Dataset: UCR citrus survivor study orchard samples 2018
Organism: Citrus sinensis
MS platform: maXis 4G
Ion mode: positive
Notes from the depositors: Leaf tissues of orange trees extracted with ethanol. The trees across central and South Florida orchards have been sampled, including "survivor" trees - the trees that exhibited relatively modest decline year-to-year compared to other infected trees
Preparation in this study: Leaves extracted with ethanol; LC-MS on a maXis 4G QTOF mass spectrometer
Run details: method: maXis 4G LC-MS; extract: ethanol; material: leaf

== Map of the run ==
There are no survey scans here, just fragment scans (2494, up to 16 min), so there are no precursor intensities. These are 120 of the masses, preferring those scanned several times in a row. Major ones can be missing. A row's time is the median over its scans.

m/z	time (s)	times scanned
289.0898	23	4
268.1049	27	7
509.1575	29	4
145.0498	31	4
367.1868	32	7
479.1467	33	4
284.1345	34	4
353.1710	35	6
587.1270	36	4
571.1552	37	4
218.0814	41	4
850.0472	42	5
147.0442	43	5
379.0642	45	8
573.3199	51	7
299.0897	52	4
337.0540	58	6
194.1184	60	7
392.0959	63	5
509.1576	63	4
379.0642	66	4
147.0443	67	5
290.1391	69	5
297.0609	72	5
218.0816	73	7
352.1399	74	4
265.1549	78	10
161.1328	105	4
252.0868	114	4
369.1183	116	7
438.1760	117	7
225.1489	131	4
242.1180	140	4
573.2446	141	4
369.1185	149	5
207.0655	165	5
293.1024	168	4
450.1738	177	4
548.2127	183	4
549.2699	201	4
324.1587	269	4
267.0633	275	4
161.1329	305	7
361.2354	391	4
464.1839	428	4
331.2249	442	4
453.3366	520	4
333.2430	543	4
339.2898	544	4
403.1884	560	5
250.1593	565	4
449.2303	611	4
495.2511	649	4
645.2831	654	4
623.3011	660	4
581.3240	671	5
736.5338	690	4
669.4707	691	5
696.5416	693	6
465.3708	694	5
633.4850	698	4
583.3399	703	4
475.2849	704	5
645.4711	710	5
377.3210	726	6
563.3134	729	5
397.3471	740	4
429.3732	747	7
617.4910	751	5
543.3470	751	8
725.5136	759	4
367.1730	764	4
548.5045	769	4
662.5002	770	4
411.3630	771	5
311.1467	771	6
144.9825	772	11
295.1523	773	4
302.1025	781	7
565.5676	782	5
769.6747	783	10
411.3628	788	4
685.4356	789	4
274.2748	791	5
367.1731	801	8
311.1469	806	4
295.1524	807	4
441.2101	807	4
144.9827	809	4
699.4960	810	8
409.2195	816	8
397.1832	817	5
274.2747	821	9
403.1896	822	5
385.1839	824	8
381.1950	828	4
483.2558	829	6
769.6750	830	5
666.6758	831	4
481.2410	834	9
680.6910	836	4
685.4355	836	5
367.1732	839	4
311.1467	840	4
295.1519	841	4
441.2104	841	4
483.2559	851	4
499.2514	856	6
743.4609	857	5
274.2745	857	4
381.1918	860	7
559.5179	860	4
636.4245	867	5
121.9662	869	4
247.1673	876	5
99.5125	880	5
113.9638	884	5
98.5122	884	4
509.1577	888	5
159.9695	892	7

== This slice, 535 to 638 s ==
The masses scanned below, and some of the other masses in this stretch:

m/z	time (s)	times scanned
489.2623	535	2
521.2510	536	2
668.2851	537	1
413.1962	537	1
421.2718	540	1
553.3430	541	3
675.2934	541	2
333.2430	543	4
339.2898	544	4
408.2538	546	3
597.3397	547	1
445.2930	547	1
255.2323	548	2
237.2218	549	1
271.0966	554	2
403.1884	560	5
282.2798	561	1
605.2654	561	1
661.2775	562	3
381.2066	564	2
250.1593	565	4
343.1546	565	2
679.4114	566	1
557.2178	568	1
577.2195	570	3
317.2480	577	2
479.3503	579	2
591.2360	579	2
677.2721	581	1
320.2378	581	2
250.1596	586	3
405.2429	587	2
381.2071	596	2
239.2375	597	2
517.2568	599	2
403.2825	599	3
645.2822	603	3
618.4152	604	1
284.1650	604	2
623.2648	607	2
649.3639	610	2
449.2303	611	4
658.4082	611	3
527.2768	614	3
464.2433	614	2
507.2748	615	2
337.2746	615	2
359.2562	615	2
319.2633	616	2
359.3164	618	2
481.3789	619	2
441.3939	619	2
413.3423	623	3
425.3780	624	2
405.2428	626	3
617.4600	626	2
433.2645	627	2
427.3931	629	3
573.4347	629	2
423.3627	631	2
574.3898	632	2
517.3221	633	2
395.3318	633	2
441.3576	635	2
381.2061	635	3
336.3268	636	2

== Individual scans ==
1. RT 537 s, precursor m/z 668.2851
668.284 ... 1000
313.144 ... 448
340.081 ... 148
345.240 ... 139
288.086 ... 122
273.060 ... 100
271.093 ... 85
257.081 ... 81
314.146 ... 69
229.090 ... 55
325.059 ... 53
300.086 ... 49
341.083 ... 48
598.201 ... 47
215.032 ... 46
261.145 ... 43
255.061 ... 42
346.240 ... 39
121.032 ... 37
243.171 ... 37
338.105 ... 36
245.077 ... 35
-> Formula candidates: C31H46N3O11S+, score 0.12. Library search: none.

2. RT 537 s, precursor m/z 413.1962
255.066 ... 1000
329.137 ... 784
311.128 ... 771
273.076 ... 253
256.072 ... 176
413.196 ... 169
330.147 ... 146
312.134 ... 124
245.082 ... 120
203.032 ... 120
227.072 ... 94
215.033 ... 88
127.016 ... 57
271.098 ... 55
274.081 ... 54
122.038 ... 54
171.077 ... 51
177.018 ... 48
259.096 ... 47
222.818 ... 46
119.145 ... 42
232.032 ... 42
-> The ion is C24H29O6+. Estimated probability 0.96.
Peak formulas, by exact mass:
177.018: C9H5O4+
215.033: C12H7O4+
245.082: C14H13O4+
255.066: C15H11O4+
273.076: C15H13O5+
311.128: C19H19O4+
330.147: C19H22O5+•
413.196: C24H29O6+ (precursor)

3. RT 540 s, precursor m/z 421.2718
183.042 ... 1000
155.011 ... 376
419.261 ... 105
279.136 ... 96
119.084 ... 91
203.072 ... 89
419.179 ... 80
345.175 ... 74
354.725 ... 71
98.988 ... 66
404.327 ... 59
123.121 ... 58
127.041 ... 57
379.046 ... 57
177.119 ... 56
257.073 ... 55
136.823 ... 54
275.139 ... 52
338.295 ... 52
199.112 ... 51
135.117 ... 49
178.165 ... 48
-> Tentative composition C21H42O6P+. Another ion of the same compound would help confirm this. Estimated probability 0.56.
Peak formulas, by exact mass:
135.117: C10H15+
155.011: C3H8O5P+
183.042: C5H12O5P+
199.112: C14H15O+
279.136: C12H24O5P+

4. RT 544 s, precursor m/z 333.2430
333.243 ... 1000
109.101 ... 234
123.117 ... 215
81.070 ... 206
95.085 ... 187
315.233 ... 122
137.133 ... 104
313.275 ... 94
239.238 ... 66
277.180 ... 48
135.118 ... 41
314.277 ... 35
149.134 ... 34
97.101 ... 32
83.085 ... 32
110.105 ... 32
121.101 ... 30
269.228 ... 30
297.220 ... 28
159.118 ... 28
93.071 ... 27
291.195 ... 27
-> The ion is C21H33O3+. Estimated probability 0.99.
Peak formulas, by exact mass:
81.070: C6H9+
83.085: C6H11+
93.071: C7H9+
95.085: C7H11+
97.101: C7H13+
109.101: C8H13+
121.101: C9H13+
123.117: C9H15+
135.118: C10H15+
137.133: C10H17+
149.134: C11H17+
159.118: C12H15+
277.180: C17H25O3+
291.195: C18H27O3+
315.233: C21H31O2+
333.243: C21H33O3+ (precursor)

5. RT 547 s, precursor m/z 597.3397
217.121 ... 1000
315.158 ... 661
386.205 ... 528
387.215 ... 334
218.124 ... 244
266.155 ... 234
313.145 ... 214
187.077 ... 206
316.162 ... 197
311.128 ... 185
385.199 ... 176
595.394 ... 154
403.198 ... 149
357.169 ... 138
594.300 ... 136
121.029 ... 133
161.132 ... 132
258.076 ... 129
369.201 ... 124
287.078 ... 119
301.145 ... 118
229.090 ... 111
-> Tentative composition C33H50NaO8+. Estimated probability 0.68.
Peak formulas, by exact mass:
121.029: C7H5O2+
161.132: C12H17+
217.121: C12H18NaO2+
311.128: C19H19O4+
313.145: C19H21O4+
315.158: C17H24NaO4+
385.199: C21H30NaO5+
387.215: C21H32NaO5+

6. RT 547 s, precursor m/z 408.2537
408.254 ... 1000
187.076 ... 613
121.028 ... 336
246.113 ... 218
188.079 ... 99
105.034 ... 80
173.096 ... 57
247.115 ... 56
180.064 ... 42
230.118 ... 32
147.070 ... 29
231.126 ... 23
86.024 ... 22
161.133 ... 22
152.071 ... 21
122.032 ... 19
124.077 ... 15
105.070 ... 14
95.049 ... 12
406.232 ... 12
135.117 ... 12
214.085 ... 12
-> Tentative composition C26H34NO3+. A better scan would help confirm this. Estimated probability 0.78.
Peak formulas, by exact mass:
105.034: C7H5O+
121.028: C7H5O2+
173.096: C12H13O+
187.076: C12H11O2+
230.118: C14H16NO2+
246.113: C14H16NO3+
408.254: C26H34NO3+ (precursor)

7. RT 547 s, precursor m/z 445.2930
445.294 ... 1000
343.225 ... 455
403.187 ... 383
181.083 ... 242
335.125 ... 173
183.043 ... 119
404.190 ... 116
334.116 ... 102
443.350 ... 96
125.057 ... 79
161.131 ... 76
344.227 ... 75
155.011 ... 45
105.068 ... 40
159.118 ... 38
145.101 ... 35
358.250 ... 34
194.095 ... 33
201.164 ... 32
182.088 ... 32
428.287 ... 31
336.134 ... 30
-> C25H42NaO5+; most likely C25H42O5 as [M+Na]+. No structure assigned.

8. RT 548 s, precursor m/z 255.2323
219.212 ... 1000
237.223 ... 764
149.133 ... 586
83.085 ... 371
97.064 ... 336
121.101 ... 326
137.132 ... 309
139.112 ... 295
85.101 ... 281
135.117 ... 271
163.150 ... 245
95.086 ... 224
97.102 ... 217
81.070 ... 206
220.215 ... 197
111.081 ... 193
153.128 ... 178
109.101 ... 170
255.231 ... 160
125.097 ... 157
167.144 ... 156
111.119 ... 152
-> The ion is C16H31O2+. Estimated probability 1.00.
Peak formulas, by exact mass:
81.070: C6H9+
83.085: C6H11+
85.101: C6H13+
95.086: C7H11+
97.064: C6H9O+
97.102: C7H13+
109.101: C8H13+
111.081: C7H11O+
121.101: C9H13+
125.097: C8H13O+
135.117: C10H15+
137.132: C10H17+
139.112: C9H15O+
153.128: C10H17O+
219.212: C16H27+
255.231: C16H31O2+ (precursor)

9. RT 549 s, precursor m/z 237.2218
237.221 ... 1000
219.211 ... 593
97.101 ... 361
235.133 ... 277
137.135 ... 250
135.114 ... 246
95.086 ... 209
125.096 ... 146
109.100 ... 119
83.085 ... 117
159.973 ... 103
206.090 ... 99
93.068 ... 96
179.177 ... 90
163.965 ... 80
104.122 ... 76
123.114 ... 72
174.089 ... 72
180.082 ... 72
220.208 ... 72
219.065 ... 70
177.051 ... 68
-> The ion is C16H29O+.

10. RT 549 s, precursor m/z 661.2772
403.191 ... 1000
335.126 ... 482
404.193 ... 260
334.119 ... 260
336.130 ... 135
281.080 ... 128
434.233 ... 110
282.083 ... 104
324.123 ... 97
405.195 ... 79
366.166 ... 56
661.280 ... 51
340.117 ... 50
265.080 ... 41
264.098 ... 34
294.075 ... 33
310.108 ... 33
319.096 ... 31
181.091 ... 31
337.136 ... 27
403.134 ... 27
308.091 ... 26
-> C39H42NaO8+; most likely C39H42O8 as [M+Na]+. No structure assigned. Estimated probability 0.80.
Peak formulas, by exact mass:
281.080: C17H13O4+
335.126: C19H20NaO4+
403.191: C26H27O4+
661.280: C39H42NaO8+ (precursor)

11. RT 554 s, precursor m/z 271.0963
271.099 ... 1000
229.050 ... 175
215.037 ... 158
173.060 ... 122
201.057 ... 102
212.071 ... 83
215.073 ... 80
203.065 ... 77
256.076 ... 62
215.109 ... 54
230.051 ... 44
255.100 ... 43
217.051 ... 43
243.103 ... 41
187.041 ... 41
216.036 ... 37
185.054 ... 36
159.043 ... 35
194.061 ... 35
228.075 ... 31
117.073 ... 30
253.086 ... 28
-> Precursor loses H2O to 253.086. No confident formula. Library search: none.

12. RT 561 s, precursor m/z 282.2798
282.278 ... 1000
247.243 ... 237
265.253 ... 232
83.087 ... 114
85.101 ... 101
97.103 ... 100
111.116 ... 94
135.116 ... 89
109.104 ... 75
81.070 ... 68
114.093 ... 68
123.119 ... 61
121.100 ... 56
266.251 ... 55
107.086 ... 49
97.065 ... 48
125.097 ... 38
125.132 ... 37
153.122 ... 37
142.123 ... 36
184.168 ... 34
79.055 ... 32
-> Precursor loses NH3 to 265.253, H2O + NH3 to 247.243. Fragments with one fitting formula: 142.123 C8H16NO+, 125.132 C9H17+, 111.116 C8H15+, 97.065 C6H9O+, 85.101 C6H13+, 81.070 C6H9+, 79.055 C6H7+. No confident formula. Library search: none.

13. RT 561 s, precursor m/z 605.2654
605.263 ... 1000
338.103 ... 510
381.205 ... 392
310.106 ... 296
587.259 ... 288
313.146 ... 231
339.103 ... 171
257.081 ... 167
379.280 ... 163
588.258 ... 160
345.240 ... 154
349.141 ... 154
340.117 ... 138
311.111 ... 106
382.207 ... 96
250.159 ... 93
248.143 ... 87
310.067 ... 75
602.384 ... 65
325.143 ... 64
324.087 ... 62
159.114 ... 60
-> No confident formula. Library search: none.

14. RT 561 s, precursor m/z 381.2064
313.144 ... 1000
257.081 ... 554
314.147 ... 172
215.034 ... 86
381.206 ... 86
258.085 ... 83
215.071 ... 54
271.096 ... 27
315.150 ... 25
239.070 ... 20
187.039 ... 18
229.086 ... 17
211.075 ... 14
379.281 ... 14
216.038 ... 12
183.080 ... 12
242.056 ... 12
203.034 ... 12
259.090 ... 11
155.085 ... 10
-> Tentative composition C24H29O4+. Estimated probability 0.87. Likely class: Coumarins and derivatives.
Peak formulas, by exact mass:
215.034: C12H7O4+
215.071: C13H11O3+
257.081: C15H13O4+
313.144: C19H21O4+
381.206: C24H29O4+ (precursor)

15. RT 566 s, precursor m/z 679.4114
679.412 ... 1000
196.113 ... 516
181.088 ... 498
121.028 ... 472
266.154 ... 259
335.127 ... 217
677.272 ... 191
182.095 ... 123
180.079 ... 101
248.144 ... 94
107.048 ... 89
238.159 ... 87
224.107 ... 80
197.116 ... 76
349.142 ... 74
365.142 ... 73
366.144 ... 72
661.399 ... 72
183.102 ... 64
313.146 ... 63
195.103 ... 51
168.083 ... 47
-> C36H52FN8O4+ fits the precursor's mass; [M+H]+ of C36H51FN8O4. Structure not assigned.
Peak formulas, by exact mass:
121.028: C7H5O2+
224.107: C15H14NO+
238.159: C17H20N+
266.154: C18H20NO+
365.142: C20H18FN4O2+
661.399: C36H50FN8O3+
679.412: C36H52FN8O4+ (precursor)

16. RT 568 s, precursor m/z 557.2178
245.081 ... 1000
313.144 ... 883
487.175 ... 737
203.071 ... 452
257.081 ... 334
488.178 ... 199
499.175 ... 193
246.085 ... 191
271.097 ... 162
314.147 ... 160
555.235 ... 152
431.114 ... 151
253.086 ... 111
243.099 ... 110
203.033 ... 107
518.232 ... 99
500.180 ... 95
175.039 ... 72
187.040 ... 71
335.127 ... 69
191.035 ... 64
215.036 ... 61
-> C33H33O8+; most likely C33H32O8 as [M+H]+. No structure assigned. Estimated probability 0.96.
Peak formulas, by exact mass:
175.039: C10H7O3+
187.040: C11H7O3+
203.071: C12H11O3+
245.081: C14H13O4+
253.086: C16H13O3+
257.081: C15H13O4+
271.097: C16H15O4+
313.144: C19H21O4+
431.114: C25H19O7+
487.175: C29H27O7+
499.175: C30H27O7+

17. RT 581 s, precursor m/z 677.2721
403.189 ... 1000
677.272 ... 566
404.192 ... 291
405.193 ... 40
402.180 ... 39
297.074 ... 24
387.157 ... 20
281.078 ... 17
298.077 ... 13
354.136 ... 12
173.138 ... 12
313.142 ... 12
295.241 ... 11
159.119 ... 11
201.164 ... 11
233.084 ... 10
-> Formula candidates: C37H45N2O6S2+, score 0.17. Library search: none.

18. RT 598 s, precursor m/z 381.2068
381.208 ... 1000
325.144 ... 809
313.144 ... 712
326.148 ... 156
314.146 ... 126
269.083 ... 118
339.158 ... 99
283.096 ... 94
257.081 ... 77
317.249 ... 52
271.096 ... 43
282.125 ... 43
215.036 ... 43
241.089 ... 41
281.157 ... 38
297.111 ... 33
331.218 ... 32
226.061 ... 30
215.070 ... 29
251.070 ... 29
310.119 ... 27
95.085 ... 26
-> C24H29O4+; most likely C24H28O4 as [M+H]+. No structure assigned. Estimated probability 0.92.
Peak formulas, by exact mass:
257.081: C15H13O4+
283.096: C17H15O4+
313.144: C19H21O4+
325.144: C20H21O4+
381.208: C24H29O4+ (precursor)

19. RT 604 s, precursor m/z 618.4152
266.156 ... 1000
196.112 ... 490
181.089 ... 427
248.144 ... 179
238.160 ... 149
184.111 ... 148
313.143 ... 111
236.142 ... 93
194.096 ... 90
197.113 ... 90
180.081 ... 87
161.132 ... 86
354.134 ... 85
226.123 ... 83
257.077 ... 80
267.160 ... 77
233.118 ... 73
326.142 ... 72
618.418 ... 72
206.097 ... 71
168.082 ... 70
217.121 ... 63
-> Fragments with one fitting formula: 161.132 C12H17+. No confident formula. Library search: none.

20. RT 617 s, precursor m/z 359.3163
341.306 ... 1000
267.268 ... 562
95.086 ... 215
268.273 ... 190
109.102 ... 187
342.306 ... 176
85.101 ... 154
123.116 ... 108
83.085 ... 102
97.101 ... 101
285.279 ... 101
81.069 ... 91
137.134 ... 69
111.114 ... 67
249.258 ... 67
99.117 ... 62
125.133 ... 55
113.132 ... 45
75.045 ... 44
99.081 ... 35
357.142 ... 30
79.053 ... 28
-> C21H42O4, [M+H]+: MG 18:0 or an isomer (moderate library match). Class: monoacylglycerol.
Peak formulas, by exact mass:
75.045: C3H7O2+
81.069: C6H9+
83.085: C6H11+
85.101: C6H13+
95.086: C7H11+
97.101: C7H13+
99.081: C6H11O+
99.117: C7H15+
109.102: C8H13+
123.116: C9H15+
125.133: C9H17+
249.258: C18H33+
267.268: C18H35O+
285.279: C18H37O2+
341.306: C21H41O3+

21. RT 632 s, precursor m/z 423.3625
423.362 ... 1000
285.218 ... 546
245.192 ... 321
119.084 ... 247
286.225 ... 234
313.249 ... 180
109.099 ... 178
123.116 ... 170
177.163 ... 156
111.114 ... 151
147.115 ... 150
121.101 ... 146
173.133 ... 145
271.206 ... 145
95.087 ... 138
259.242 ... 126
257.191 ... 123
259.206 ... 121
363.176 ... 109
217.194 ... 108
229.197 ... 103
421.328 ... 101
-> The ion is C30H47O+. A better scan would help confirm this.

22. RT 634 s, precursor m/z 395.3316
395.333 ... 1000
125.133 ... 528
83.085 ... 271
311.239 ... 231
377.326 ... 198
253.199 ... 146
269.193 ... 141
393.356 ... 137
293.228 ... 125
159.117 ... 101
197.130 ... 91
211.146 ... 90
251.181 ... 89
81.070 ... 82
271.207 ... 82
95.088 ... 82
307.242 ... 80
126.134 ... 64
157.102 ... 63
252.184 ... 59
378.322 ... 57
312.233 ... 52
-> The ion is C28H43O+. A better scan would help confirm this.

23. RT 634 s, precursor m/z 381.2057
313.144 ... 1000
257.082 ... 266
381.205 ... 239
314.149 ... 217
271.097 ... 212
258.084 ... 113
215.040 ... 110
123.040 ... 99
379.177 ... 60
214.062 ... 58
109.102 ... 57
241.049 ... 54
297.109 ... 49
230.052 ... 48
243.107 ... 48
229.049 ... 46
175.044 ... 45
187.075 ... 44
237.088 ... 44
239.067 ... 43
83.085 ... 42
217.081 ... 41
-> C24H29O4+; most likely C24H28O4 as [M+H]+. No structure assigned. Estimated probability 0.81. Likely class: Coumarins and derivatives. A better scan would help confirm this.
Peak formulas, by exact mass:
83.085: C6H11+
109.102: C8H13+
187.075: C12H11O2+
229.049: C13H9O4+
241.049: C14H9O4+
271.097: C16H15O4+
313.144: C19H21O4+
381.205: C24H29O4+ (precursor)
Possible structures for C24H28O4 [M+H]+ (probability):
Ponfolin, C=CC(C)(C)Oc1c2c(c(C(C)(C)C=C)c3oc(=O)ccc13)OC(C)(C)C=C2, p=39%
Clausarin, C=CC(C)(C)c1cc2c(O)c3c(c(C(C)(C)C=C)c2oc1=O)OC(C)(C)C=C3, p=5%
something else, p=56%

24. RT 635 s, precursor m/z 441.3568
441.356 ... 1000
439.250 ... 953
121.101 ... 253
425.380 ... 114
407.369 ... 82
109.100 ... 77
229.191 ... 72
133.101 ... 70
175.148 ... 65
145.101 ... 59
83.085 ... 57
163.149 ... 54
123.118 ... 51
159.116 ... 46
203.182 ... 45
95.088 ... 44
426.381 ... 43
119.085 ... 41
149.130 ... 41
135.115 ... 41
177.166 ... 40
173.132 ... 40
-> Fragments with one fitting formula: 145.101 C11H13+, 133.101 C10H13+, 123.118 C9H15+, 121.101 C9H13+, 83.085 C6H11+. No confident formula. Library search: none.

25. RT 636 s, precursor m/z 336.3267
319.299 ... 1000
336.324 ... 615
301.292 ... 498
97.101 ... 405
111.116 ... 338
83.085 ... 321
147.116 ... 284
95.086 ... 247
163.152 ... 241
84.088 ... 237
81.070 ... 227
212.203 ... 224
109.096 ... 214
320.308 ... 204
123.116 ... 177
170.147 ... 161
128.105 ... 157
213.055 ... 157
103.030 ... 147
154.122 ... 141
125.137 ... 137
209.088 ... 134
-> Fragments with one fitting formula: 97.101 C7H13+, 95.086 C7H11+, 83.085 C6H11+, 81.070 C6H9+. No confident formula. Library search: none.

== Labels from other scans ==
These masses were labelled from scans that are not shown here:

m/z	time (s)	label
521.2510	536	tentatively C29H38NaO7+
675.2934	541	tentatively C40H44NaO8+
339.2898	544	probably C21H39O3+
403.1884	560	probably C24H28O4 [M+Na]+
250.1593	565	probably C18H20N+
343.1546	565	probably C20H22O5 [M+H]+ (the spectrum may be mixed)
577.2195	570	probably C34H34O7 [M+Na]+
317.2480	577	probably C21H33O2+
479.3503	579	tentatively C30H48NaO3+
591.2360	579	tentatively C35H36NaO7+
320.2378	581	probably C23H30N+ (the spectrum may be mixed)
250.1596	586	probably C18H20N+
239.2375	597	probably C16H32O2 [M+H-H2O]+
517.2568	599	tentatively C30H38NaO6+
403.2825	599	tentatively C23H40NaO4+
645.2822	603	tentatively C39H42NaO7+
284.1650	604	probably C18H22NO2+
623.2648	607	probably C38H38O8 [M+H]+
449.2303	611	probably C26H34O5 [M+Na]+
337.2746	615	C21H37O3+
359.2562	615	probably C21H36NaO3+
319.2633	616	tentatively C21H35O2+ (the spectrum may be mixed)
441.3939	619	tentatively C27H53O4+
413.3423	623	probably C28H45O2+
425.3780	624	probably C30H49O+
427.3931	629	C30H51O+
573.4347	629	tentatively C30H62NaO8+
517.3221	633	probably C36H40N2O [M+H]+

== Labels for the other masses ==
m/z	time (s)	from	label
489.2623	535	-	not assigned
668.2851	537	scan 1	not assigned
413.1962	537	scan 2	C24H29O6+
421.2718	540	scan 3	tentatively C21H42O6P+
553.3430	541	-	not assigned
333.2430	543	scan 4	C21H33O3+
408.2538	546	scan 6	tentatively C26H34NO3+
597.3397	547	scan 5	tentatively C33H50NaO8+
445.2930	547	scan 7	probably C25H42O5 [M+Na]+
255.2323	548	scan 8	C16H31O2+
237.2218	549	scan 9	probably C16H29O+
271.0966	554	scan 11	not assigned
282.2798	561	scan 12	not assigned
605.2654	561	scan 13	not assigned
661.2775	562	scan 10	probably C39H42O8 [M+Na]+
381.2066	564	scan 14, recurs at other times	tentatively C24H29O4+ (perhaps background, or a peak's tail)
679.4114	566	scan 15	probably C36H51FN8O4 [M+H]+
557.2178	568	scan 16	probably C33H32O8 [M+H]+
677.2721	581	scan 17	not assigned
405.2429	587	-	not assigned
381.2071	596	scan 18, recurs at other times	probably C24H28O4 [M+H]+ (perhaps background, or a peak's tail)
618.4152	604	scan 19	not assigned
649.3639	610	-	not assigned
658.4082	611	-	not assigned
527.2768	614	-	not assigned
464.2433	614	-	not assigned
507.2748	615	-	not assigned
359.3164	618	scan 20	tentatively MG 18:0 or an isomer, C21H42O4 [M+H]+
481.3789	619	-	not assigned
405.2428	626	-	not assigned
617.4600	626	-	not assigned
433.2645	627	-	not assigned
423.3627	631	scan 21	probably C30H47O+
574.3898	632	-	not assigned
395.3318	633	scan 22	probably C28H43O+
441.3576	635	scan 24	not assigned
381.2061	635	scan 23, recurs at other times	probably C24H28O4 [M+H]+ (perhaps background, or a peak's tail)
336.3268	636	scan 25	not assigned